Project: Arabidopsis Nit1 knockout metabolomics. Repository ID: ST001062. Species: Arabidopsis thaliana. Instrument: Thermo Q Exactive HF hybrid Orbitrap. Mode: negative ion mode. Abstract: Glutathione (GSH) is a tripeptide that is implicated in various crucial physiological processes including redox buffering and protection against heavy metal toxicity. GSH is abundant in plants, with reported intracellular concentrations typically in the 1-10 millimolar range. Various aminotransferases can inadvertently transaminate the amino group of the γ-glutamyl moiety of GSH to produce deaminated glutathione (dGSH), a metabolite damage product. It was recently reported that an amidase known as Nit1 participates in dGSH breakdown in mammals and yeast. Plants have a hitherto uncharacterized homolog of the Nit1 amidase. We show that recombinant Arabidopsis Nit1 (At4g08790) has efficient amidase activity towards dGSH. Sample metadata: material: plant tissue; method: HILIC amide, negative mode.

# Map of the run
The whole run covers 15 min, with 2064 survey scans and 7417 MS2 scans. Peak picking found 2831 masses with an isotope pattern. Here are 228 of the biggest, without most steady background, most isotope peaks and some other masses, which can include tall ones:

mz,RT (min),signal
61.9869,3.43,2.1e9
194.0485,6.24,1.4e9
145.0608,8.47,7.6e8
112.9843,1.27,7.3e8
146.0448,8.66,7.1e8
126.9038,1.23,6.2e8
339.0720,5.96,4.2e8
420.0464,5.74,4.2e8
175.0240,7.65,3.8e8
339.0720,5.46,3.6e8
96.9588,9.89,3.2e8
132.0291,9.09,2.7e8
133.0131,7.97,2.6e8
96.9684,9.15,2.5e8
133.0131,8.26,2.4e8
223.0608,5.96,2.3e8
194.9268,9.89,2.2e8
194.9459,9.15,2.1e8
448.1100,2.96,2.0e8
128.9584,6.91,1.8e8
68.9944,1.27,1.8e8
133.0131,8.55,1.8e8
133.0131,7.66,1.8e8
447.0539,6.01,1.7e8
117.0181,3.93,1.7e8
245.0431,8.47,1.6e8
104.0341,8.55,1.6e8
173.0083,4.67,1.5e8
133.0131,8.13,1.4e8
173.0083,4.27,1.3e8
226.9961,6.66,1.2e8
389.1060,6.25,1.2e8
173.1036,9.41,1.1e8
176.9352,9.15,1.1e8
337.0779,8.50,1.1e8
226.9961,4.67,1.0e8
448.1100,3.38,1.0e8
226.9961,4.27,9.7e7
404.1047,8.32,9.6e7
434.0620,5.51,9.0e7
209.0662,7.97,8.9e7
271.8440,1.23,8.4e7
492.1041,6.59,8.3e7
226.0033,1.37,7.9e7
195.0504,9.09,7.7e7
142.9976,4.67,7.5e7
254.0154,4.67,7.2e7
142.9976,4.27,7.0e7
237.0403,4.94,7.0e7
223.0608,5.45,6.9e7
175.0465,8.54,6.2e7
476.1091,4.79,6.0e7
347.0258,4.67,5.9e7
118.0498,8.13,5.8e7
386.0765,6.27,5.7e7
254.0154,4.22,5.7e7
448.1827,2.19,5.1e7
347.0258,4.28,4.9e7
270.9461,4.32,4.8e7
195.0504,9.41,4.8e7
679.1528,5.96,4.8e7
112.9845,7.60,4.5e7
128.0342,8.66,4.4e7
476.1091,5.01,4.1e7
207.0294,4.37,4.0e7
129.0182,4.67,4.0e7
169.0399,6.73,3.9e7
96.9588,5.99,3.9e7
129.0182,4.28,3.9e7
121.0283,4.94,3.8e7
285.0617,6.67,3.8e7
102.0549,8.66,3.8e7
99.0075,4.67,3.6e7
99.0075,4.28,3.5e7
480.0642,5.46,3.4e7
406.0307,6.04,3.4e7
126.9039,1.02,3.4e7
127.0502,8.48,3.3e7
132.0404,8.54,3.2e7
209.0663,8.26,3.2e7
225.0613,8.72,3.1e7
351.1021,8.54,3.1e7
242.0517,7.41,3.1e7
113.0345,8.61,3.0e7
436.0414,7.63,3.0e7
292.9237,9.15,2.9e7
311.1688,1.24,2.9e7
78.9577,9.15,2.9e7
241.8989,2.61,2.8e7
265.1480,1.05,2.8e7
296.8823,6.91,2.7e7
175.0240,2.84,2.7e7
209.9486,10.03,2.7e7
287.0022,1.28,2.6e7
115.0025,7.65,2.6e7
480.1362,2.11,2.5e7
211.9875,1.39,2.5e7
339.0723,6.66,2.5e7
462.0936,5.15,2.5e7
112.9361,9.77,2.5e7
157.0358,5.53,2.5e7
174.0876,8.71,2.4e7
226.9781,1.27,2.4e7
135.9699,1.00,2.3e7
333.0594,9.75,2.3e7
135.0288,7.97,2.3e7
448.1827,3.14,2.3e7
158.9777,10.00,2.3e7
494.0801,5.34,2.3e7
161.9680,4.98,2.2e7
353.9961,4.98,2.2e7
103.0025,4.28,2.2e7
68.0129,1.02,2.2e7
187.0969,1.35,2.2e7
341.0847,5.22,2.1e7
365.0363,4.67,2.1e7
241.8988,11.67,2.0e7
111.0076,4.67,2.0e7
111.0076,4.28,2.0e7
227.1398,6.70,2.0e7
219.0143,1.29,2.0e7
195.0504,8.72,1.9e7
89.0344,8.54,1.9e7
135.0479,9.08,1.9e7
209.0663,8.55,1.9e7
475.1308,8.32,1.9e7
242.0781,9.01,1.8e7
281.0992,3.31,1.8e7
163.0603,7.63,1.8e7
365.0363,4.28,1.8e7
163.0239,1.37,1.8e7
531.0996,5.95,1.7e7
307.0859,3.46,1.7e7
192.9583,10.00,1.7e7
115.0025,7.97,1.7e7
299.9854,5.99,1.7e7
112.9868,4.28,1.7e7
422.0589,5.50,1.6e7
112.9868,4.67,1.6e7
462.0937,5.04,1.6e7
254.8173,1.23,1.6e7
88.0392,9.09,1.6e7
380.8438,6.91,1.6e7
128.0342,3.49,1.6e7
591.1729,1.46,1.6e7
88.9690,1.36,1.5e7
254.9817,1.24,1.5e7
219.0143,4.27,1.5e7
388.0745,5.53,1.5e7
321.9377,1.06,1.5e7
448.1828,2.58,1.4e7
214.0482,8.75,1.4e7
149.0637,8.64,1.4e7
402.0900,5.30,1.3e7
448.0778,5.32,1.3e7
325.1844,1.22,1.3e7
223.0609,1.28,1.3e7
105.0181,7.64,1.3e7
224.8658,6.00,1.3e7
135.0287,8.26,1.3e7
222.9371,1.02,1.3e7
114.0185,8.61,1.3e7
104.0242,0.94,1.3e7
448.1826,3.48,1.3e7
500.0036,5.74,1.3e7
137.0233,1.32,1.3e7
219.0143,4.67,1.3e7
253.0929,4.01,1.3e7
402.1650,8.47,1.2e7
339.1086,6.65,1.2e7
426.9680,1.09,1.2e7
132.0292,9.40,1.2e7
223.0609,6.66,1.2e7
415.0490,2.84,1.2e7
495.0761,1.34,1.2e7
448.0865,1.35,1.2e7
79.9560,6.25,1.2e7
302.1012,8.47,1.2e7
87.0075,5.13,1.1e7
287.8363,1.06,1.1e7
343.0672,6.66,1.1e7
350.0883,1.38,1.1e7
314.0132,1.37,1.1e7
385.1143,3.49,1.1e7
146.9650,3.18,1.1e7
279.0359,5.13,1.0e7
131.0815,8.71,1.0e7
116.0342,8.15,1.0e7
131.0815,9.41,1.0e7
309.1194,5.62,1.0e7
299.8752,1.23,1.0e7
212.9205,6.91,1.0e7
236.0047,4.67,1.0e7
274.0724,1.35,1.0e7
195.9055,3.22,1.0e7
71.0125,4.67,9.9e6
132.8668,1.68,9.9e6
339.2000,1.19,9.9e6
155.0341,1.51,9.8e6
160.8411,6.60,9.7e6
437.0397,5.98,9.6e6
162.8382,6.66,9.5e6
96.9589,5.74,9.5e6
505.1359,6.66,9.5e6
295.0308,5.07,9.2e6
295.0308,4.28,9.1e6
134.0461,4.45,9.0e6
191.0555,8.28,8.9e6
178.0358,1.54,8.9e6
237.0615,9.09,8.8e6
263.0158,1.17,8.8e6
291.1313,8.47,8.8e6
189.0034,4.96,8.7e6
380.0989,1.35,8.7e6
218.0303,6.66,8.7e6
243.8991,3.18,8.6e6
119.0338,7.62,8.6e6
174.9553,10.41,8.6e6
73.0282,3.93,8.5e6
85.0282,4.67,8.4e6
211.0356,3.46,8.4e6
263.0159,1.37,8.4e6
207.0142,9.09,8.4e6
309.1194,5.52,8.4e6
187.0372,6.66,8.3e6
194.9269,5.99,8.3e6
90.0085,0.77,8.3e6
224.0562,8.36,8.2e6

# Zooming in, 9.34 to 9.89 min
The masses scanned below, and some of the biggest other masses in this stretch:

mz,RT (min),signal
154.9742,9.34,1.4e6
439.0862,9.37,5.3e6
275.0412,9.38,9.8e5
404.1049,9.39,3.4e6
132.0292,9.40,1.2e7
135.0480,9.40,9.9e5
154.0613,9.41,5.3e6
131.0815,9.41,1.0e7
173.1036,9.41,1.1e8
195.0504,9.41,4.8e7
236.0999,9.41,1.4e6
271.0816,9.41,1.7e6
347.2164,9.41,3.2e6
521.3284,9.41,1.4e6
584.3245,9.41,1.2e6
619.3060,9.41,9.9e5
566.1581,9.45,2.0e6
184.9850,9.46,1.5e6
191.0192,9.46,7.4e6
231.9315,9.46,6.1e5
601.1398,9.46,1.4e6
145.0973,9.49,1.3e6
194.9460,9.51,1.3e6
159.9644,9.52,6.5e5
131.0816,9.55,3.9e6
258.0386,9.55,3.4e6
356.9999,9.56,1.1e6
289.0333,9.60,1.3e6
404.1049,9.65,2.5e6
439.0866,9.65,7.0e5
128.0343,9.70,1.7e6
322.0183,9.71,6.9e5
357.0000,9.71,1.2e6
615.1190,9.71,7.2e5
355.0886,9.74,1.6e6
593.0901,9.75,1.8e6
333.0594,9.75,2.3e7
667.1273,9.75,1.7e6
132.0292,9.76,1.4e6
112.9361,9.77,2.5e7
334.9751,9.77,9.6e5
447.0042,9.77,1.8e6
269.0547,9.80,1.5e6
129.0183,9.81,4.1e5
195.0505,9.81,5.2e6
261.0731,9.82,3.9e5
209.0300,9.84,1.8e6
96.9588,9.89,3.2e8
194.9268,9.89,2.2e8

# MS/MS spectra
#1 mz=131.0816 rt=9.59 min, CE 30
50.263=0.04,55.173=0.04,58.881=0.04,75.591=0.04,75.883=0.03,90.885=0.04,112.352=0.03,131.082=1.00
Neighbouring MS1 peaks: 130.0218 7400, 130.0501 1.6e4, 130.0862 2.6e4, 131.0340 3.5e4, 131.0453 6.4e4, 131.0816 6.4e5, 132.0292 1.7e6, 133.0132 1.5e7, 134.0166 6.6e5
Composition C5H11N2O2-; not identified further. A better scan would help confirm this.

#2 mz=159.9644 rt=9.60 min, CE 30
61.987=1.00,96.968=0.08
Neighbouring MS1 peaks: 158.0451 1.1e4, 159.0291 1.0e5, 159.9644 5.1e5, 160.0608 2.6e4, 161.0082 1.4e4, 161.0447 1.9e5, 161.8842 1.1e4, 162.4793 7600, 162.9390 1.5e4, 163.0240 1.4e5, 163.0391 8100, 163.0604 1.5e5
Likely salt cluster ion: H3NO7P-. A better scan would help confirm this.

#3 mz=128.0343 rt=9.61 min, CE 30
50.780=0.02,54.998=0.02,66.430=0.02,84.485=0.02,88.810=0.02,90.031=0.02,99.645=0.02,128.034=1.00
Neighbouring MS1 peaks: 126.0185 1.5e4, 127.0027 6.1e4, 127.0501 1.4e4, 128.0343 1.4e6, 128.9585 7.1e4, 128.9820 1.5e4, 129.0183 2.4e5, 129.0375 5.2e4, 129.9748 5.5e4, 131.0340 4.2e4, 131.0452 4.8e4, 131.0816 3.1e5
Tentative composition C5H6NO3-. A better scan would help confirm this.

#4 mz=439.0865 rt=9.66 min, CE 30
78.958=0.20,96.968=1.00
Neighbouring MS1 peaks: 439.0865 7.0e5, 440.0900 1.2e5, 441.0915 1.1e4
Tentative composition C12H24O15P-.
Fragment ions:
78.958 O3P-
96.968 H2O4P-

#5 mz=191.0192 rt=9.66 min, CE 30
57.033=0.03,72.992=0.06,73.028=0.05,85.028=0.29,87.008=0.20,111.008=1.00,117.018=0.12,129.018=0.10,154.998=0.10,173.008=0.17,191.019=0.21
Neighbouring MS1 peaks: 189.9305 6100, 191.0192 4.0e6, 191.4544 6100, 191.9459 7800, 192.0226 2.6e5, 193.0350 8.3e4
Likely Citric acid, O=C(O)CC(O)(CC(=O)O)C(=O)O or a close isomer (C6H8O7, [M-H]-).
Fragment ions:
72.992 C2HO3-
73.028 C3H5O2-
85.028 C4H5O2-
87.008 C3H3O3-
111.008 C5H3O3- (loss of CH4O4)
117.018 C4H5O4- (loss of C2H2O3)
129.018 C5H5O4- (loss of CH2O3)
173.008 C6H5O6- (loss of H2O)
191.019 C6H7O7- precursor
Possible structures for C6H8O7 [M-H]- (probability):
Citric acid, O=C(O)CC(O)(CC(=O)O)C(=O)O 0.46
other 0.54

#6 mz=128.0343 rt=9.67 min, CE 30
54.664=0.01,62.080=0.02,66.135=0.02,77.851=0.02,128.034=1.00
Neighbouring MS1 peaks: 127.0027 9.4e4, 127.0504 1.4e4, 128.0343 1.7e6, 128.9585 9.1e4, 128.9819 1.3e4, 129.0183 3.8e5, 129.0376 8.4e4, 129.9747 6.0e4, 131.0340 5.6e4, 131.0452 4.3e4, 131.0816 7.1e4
Tentative composition C5H6NO3-. A better scan would help confirm this.

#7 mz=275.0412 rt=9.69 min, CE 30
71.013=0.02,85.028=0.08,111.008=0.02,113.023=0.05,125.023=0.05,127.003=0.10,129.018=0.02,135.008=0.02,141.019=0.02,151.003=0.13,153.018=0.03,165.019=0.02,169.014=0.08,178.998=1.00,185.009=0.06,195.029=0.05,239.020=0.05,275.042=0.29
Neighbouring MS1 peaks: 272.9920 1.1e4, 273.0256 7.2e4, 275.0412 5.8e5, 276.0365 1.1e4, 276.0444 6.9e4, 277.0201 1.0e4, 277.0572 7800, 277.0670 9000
Tentative composition C10H11O9-.
Fragment ions:
85.028 C4H5O2-
113.023 C5H5O3-
125.023 C6H5O3-
127.003 C5H3O4-
169.014 C7H5O5-
195.029 C9H7O5- (loss of CH4O4)
275.042 C10H11O9- precursor

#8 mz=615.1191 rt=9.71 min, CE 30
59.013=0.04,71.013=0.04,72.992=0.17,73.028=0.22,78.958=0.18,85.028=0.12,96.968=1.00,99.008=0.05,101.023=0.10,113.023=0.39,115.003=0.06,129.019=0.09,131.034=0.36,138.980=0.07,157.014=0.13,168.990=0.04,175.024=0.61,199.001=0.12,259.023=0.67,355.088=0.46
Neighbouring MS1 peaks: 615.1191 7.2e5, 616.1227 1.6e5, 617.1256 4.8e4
Fragments with one fitting formula: 115.003 C4H3O4-, 113.023 C5H5O3-, 73.028 C3H5O2-, 72.992 C2HO3-. Commonly read as 113.023 (hexuronic acid or hexose fragment), though other structures fit. Ranked ion formulas (unconfirmed): C19H28N4O17P-, score 0.14. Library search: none.

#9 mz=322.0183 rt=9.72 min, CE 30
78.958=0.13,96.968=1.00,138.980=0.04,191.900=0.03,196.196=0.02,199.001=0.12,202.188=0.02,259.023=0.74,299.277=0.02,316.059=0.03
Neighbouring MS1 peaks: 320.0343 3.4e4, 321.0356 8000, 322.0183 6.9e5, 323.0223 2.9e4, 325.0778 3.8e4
Formula: undetermined. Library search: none.

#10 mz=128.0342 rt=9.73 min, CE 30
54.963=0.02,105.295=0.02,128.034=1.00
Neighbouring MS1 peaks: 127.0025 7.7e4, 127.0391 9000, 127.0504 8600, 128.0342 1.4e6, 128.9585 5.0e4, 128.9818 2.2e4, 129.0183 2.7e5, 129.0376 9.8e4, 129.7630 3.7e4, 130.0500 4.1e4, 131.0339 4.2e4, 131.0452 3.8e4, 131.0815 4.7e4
Tentative composition C5H6NO3-. A better scan would help confirm this.

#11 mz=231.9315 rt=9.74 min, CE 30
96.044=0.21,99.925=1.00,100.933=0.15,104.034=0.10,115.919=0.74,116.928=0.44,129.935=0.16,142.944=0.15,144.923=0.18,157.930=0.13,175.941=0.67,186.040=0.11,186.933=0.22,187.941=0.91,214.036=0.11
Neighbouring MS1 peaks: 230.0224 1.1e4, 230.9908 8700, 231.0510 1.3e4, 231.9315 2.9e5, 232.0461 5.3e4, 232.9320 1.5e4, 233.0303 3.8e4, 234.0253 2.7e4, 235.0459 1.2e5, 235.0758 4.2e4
Likely inorganic or metal-containing ion.

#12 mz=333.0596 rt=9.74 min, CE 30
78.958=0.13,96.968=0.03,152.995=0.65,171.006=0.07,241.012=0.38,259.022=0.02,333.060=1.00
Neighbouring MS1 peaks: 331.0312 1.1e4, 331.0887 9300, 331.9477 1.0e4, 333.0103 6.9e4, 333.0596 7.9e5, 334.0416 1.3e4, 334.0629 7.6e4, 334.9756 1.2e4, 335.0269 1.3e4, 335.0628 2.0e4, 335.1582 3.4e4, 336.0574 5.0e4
Neutral losses: C6H10O5 to 171.006, C6H12O6 to 152.995. Ranked ion formulas (unconfirmed): C10H14N4O7P-, score 0.47. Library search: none.

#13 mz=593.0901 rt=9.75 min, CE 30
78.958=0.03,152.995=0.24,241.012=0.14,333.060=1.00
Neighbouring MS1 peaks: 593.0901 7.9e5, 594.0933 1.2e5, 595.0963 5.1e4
Ranked ion formulas (unconfirmed): C22H26O17P-, score 0.46; C29H22O12P-, score 0.19. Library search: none.

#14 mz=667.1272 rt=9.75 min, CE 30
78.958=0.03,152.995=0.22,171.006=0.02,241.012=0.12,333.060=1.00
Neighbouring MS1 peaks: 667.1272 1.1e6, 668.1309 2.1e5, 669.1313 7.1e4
Tentative composition C18H37O22P2-.
Fragment ions:
152.995 C3H6O5P-
333.060 C16H13O8-

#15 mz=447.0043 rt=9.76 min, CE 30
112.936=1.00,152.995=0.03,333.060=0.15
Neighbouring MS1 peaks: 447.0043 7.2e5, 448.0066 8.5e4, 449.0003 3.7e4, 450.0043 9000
Likely inorganic or metal-containing ion.

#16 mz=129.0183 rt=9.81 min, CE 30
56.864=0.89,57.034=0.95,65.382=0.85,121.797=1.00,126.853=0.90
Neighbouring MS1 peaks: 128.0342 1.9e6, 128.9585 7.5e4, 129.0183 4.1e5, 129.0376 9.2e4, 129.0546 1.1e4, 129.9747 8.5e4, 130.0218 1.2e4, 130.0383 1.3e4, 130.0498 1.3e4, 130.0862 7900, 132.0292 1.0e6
Tentative composition C5H5O4-. A better scan would help confirm this. Much of the strong signal is not assigned to this ion.

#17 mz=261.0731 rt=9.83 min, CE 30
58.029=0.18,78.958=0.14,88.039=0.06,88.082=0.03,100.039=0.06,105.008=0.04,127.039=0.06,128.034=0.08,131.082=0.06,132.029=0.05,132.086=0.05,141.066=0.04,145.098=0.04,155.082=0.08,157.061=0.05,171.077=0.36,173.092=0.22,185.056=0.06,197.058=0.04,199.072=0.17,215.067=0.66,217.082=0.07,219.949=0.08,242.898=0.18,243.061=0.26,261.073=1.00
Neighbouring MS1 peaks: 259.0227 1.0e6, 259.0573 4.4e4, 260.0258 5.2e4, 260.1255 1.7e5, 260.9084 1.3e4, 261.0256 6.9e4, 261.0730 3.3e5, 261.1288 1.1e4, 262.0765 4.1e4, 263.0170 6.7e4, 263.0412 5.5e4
Neutral losses: H2O to 243.061, CO2 to 217.082. Fragments with one fitting formula: 128.034 C5H6NO3-, 88.039 C3H6NO2-, 58.029 C2H4NO-. Ranked ion formulas (unconfirmed): C7H18O8P-, score 0.14. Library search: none.

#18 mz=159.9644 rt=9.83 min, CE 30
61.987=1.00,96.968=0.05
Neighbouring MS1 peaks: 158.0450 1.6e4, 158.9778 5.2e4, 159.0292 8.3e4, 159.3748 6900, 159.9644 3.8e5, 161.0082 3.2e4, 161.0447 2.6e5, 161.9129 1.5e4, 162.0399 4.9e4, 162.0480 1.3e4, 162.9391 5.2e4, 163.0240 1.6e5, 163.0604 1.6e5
Likely salt cluster ion: H3NO7P-. A better scan would help confirm this.

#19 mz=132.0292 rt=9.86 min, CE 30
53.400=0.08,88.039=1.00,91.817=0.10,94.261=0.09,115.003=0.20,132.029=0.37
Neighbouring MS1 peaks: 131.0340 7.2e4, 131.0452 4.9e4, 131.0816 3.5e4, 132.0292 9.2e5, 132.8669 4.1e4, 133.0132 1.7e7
Aspartic acid, NC(CC(=O)O)C(=O)O; C4H7NO4, [M-H]-. No standard was run. Likely class: Carboxylic acids and derivatives.
Fragment ions:
88.039 C3H6NO2- (loss of CO2)
115.003 C4H3O4- (loss of NH3)
132.029 C4H6NO4- precursor
Possible structures for C4H7NO4 [M-H]- (probability):
Aspartic acid, NC(CC(=O)O)C(=O)O 0.96
other 0.04

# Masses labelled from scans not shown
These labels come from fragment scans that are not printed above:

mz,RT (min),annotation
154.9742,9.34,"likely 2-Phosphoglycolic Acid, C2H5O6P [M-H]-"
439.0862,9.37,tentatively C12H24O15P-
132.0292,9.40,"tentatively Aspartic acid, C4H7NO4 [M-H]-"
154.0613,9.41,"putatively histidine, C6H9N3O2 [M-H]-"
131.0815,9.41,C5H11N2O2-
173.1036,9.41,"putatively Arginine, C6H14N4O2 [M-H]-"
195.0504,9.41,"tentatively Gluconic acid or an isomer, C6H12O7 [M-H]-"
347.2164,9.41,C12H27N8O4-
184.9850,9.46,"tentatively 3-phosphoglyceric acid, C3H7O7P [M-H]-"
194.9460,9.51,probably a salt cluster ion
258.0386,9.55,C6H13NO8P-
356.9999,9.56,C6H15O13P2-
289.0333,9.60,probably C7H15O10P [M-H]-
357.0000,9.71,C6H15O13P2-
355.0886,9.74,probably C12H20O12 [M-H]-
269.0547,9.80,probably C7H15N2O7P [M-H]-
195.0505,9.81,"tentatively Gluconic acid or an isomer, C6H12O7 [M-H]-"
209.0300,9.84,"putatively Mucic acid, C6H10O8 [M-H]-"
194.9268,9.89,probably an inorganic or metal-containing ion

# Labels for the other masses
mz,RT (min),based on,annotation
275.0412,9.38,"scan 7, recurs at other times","tentatively C10H11O9- (perhaps background, or a peak's tail)"
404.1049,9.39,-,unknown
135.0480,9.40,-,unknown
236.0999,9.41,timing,probably [M+NO3]- of the molecule that gives 173.1036 (putatively Arginine)
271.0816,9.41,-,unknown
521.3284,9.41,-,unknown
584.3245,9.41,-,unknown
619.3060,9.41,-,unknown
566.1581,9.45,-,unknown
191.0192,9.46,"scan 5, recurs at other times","likely Citric acid or an isomer, C6H8O7 [M-H]- (perhaps background, or a peak's tail)"
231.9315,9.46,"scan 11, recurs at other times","probably an inorganic or metal-containing ion (perhaps background, or a peak's tail)"
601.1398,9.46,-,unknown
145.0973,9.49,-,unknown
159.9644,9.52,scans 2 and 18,probably a salt cluster ion
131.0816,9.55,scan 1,probably C5H11N2O2-
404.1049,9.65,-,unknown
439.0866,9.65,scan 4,tentatively C12H24O15P-
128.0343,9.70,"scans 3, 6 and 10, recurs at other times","tentatively C5H6NO3- (perhaps background, or a peak's tail)"
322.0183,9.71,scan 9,unknown
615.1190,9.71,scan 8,unknown
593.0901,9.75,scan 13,unknown
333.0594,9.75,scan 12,unknown
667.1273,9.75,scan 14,tentatively C18H37O22P2-
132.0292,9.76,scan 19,"Aspartic acid, C4H7NO4 [M-H]-"
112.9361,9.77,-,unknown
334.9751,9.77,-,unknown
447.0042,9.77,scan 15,probably an inorganic or metal-containing ion
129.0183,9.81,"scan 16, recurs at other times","tentatively C5H5O4- (the spectrum may be mixed) (perhaps background, or a peak's tail)"
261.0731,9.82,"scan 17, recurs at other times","unknown (perhaps background, or a peak's tail)"
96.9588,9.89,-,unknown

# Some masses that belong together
- At 9.41 min, 2 masses probably come from one molecule, putatively Arginine (C6H14N4O2): 173.1036 [M-H]- and 236.0999 [M+NO3]-.